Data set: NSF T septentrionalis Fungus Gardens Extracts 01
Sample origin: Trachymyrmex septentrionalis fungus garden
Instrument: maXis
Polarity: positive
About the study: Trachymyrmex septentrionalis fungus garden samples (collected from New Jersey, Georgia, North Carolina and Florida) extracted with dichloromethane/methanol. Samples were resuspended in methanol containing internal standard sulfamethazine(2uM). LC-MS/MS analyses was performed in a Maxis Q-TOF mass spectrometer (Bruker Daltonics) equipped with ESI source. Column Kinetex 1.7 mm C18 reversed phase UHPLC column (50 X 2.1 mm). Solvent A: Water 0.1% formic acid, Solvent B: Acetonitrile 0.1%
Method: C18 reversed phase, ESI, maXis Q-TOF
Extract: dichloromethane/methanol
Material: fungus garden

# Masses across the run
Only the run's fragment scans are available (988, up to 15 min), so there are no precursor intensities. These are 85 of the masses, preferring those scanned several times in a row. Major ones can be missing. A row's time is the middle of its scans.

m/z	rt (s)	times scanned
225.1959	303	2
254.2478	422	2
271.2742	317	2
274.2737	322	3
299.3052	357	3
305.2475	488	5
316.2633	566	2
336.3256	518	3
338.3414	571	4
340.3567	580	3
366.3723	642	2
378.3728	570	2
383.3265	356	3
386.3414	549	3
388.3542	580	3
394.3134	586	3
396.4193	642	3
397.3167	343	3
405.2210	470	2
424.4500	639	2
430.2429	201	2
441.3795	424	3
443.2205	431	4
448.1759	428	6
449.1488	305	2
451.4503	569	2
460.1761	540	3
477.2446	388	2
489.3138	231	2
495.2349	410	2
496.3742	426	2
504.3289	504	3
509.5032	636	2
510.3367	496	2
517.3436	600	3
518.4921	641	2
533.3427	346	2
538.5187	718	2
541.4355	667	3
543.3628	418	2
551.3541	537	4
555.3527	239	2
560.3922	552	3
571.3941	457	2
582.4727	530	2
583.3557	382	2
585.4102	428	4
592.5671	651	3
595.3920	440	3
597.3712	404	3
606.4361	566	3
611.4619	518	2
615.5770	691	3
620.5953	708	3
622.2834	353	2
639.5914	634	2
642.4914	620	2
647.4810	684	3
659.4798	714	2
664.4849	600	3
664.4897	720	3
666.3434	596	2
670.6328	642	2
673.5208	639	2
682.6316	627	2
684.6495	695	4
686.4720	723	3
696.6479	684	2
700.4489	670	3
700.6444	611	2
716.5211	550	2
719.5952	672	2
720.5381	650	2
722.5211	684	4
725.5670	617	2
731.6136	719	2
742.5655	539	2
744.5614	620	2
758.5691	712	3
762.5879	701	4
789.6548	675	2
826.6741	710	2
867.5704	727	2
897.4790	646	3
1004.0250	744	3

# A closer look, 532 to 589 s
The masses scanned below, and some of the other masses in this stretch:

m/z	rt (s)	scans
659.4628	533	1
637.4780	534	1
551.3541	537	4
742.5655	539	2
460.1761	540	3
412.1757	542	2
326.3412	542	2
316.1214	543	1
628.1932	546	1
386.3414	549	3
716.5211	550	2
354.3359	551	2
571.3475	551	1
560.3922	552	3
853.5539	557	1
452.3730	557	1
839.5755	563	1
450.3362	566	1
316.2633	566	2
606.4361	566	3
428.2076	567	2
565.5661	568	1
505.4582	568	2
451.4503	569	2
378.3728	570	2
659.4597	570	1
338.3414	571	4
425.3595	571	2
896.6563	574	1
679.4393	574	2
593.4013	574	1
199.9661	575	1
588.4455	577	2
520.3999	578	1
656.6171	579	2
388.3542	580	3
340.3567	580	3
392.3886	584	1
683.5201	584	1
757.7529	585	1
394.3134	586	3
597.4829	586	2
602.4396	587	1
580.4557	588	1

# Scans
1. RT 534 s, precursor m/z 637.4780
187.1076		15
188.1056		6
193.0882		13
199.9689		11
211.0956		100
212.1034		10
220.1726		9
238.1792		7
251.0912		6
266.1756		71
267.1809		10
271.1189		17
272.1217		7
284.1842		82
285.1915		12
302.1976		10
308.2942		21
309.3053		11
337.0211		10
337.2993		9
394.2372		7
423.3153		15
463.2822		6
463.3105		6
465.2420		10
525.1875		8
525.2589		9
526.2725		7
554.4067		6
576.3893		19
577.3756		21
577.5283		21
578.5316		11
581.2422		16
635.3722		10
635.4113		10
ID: Candidate ion formulas, none certain: C36H65N2O7+, score 0.24.

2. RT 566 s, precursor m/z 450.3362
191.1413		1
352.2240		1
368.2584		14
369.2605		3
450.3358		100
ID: Best ion formula, uncertain: C30H44NO2+.
Peak formulas, by exact mass: 368.2584: C24H34NO2+ | 450.3358: C30H44NO2+ precursor

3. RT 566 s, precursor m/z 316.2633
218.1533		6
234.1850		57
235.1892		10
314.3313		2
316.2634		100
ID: Candidate ion formulas, none certain: C21H34NO+, score 0.53. Assuming C21H34NO+: fragment formulas: 234.1850 C15H24NO+, 218.1533 C14H20NO+.

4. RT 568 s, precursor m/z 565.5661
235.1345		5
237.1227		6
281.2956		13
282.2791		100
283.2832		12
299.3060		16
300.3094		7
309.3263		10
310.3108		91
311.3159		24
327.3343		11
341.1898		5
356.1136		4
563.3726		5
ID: [M+H]+ of C36H72N2O2; probably N-[2-(hexadecanoylamino)ethyl]octadecanamide, CCCCCCCCCCCCCCCCCC(=O)NCCNC(=O)CCCCCCCCCCCCCCC or a near isomer.
Peak formulas, by exact mass: 281.2956: C18H37N2+ | 282.2791: C18H36NO+ | 299.3060: C18H39N2O+ | 309.3263: C20H41N2+ | 310.3108: C20H40NO+

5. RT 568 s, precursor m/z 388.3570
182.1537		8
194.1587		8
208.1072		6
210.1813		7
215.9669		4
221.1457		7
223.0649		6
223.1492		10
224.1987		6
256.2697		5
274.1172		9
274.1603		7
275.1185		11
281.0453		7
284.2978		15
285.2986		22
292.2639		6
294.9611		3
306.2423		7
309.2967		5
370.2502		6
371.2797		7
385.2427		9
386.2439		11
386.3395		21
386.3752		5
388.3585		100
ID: Ion formula C26H46NO+; adduct and structure open. A better scan would help confirm this.

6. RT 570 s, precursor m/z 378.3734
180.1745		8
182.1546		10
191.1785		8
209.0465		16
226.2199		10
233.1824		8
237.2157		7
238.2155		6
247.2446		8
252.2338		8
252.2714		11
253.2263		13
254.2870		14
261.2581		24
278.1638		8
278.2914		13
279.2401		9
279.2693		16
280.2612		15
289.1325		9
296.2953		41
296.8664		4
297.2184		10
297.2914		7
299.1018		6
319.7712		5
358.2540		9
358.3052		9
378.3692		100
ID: Candidate ion formulas, none certain: C25H48NO+, score 0.40.

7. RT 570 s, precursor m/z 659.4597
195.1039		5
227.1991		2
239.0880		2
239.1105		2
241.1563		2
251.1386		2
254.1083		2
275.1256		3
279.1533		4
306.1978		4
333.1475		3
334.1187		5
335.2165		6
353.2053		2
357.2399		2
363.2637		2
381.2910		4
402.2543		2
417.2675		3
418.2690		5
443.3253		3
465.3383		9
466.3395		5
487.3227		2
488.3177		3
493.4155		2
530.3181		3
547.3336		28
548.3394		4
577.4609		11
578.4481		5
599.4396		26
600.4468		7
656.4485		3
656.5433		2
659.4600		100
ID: C36H64N2NaO7+; most likely C36H64N2O7 as [M+Na]+. No structure assigned. A better scan would help confirm this.
Peak formulas, by exact mass: 195.1039: C14H13N+• | 241.1563: C15H22NaO+ | 251.1386: C13H19N2O3+ | 275.1256: C14H20NaO4+ | 306.1978: C22H26O+• | 333.1475: C22H21O3+ | 335.2165: C15H31N2O6+ | 357.2399: C21H34NaO3+ | 363.2637: C21H35N2O3+ | 493.4155: C33H53N2O+ | 547.3336: C28H48N2NaO7+ | 599.4396: C34H60N2NaO5+ | 659.4600: C36H64N2NaO7+ precursor

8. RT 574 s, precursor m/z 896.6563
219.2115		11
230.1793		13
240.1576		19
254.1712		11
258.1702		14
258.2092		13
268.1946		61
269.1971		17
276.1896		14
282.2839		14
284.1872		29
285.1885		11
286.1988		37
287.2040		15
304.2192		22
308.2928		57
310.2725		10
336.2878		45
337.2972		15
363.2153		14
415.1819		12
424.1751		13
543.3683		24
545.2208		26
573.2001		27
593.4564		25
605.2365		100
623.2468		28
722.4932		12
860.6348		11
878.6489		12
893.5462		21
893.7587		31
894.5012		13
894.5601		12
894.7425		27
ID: Losses from the precursor: H2O to 878.6489, 2 H2O to 860.6348.

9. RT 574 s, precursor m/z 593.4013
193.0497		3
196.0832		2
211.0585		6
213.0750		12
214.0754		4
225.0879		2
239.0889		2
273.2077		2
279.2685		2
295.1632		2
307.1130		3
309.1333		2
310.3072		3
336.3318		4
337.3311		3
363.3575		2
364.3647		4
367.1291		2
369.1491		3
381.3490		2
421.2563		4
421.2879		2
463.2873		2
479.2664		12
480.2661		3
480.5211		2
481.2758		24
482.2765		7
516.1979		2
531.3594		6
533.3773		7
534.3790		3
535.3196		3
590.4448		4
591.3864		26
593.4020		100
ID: C32H58NaO8+; most likely C32H58O8 as [M+Na]+. No structure assigned.

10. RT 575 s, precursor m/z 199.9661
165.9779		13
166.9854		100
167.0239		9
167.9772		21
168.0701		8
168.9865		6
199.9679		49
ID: C7H6NS3+; most likely C7H5NS3 as [M+H]+. No structure assigned. A better scan would help confirm this.
Peak formulas, by exact mass: 165.9779: C7H4NS2+ | 166.9854: C7H5NS2+•
Possible structures for C7H5NS3 [M+H]+ (probability): 2-(disulfanyl)-1,3-benzothiazole, SSc1nc2ccccc2s1: 0.21 | something else: 0.79

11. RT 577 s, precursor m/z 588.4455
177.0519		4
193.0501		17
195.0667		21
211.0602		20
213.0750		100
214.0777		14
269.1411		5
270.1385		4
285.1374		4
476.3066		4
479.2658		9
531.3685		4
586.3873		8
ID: Elutes with scan 9, and together they fit one molecule, C32H58O8, as [M+Na]+ there and [M+NH4]+ here. The ion is then C32H62NO8+.
Peak formulas, by exact mass: 193.0501: C10H9O4+ | 211.0602: C10H11O5+ | 213.0750: C10H13O5+

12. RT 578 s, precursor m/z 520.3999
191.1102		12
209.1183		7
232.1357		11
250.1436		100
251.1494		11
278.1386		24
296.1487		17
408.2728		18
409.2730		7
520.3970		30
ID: Best ion formula, uncertain: C31H54NO5+. A better scan would help confirm this.
Peak formulas, by exact mass: 250.1436: C14H20NO3+ | 278.1386: C15H20NO4+ | 296.1487: C15H22NO5+ | 408.2728: C23H38NO5+ | 520.3970: C31H54NO5+ precursor

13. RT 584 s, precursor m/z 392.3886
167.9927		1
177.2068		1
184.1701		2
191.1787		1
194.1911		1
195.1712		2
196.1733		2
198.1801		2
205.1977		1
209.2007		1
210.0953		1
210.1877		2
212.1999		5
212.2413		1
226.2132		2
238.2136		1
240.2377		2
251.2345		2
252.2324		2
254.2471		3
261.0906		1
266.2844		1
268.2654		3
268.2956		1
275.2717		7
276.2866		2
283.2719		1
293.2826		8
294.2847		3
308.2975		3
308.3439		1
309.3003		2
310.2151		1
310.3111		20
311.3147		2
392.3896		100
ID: C26H50NO+; most likely C26H49NO as [M+H]+. No structure assigned. A better scan would help confirm this.
Peak formulas, by exact mass: 184.1701: C11H22NO+ | 191.1787: C14H23+ | 194.1911: C13H24N+ | 212.1999: C13H26NO+ | 252.2324: C16H30NO+ | 254.2471: C16H32NO+ | 266.2844: C18H36N+ | 293.2826: C20H37O+ | 310.3111: C20H40NO+ | 392.3896: C26H50NO+ precursor
Possible structures for C26H49NO [M+H]+ (probability): N-octyloctadeca-9,12-dienamide, CCCCCC=CCC=CCCCCCCCC(=O)NCCCCCCCC: 0.13 | something else: 0.87

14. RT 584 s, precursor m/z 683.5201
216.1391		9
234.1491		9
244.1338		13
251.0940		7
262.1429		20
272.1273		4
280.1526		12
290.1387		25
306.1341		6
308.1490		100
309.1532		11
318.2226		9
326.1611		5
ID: Best ion formula, uncertain: C38H71N2O8+.
Peak formulas, by exact mass: 216.1391: C14H18NO+ | 234.1491: C14H20NO2+ | 244.1338: C15H18NO2+ | 262.1429: C15H20NO3+ | 272.1273: C16H18NO3+ | 290.1387: C16H20NO4+ | 306.1341: C16H20NO5+ | 308.1490: C16H22NO5+ | 318.2226: C23H28N+ | 326.1611: C16H24NO6+

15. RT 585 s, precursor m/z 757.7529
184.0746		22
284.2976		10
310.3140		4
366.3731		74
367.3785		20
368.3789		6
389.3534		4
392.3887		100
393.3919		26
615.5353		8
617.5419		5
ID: Candidate ion formulas, none certain: C50H97N2O2+, score 0.39.

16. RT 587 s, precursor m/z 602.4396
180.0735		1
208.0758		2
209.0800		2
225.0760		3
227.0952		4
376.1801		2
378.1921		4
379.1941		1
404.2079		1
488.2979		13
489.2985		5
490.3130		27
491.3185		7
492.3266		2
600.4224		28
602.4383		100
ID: Best ion formula, uncertain: C34H61NNaO6+. A better scan would help confirm this.

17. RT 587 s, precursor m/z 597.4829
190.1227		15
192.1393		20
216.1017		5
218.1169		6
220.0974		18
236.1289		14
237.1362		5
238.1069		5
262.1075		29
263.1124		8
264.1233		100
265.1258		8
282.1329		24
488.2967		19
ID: Best ion formula, uncertain: C34H65N2O6+. This ion alone may not settle the call.
Peak formulas, by exact mass: 190.1227: C12H16NO+ | 216.1017: C13H14NO2+ | 218.1169: C13H16NO2+ | 220.0974: C12H14NO3+ | 236.1289: C13H18NO3+ | 238.1069: C12H16NO4+ | 262.1075: C14H16NO4+ | 264.1233: C14H18NO4+ | 282.1329: C14H20NO5+

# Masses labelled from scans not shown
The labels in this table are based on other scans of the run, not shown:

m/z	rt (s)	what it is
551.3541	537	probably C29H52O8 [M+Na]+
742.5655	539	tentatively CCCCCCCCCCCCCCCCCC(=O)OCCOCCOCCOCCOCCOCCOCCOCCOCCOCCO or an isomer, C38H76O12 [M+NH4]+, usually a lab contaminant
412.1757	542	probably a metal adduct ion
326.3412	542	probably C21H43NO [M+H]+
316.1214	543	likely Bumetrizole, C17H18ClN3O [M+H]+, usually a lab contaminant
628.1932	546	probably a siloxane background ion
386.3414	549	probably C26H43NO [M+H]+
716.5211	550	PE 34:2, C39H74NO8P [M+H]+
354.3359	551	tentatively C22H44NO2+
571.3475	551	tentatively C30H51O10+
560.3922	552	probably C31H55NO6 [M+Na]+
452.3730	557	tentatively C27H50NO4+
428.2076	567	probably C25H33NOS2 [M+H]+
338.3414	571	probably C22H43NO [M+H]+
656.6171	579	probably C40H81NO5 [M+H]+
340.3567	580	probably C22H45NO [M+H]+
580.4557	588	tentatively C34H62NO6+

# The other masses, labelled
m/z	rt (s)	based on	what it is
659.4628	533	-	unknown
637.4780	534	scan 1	unknown
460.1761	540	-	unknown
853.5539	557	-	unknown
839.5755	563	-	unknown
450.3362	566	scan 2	tentatively C30H44NO2+
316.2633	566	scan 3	unknown
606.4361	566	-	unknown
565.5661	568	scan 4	likely N-[2-(hexadecanoylamino)ethyl]octadecanamide or an isomer, C36H72N2O2 [M+H]+, usually a lab contaminant
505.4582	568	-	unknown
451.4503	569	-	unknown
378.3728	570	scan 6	unknown
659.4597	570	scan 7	probably C36H64N2O7 [M+Na]+
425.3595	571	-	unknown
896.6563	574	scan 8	unknown
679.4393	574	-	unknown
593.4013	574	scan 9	probably C32H58O8 [M+Na]+
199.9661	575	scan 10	probably C7H5NS3 [M+H]+
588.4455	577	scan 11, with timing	probably [M+NH4]+ of the molecule that gives 593.4013 (C32H58O8)
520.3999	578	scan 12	tentatively C31H54NO5+
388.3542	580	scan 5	probably C26H46NO+
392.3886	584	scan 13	probably C26H49NO [M+H]+
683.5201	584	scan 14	tentatively C38H71N2O8+
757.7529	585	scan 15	unknown
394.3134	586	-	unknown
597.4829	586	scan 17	tentatively C34H65N2O6+
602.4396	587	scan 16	tentatively C34H61NNaO6+

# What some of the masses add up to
- At 574 s, 2 masses probably come from one molecule, C32H58O8: 593.4013 [M+Na]+ and 588.4455 [M+NH4]+.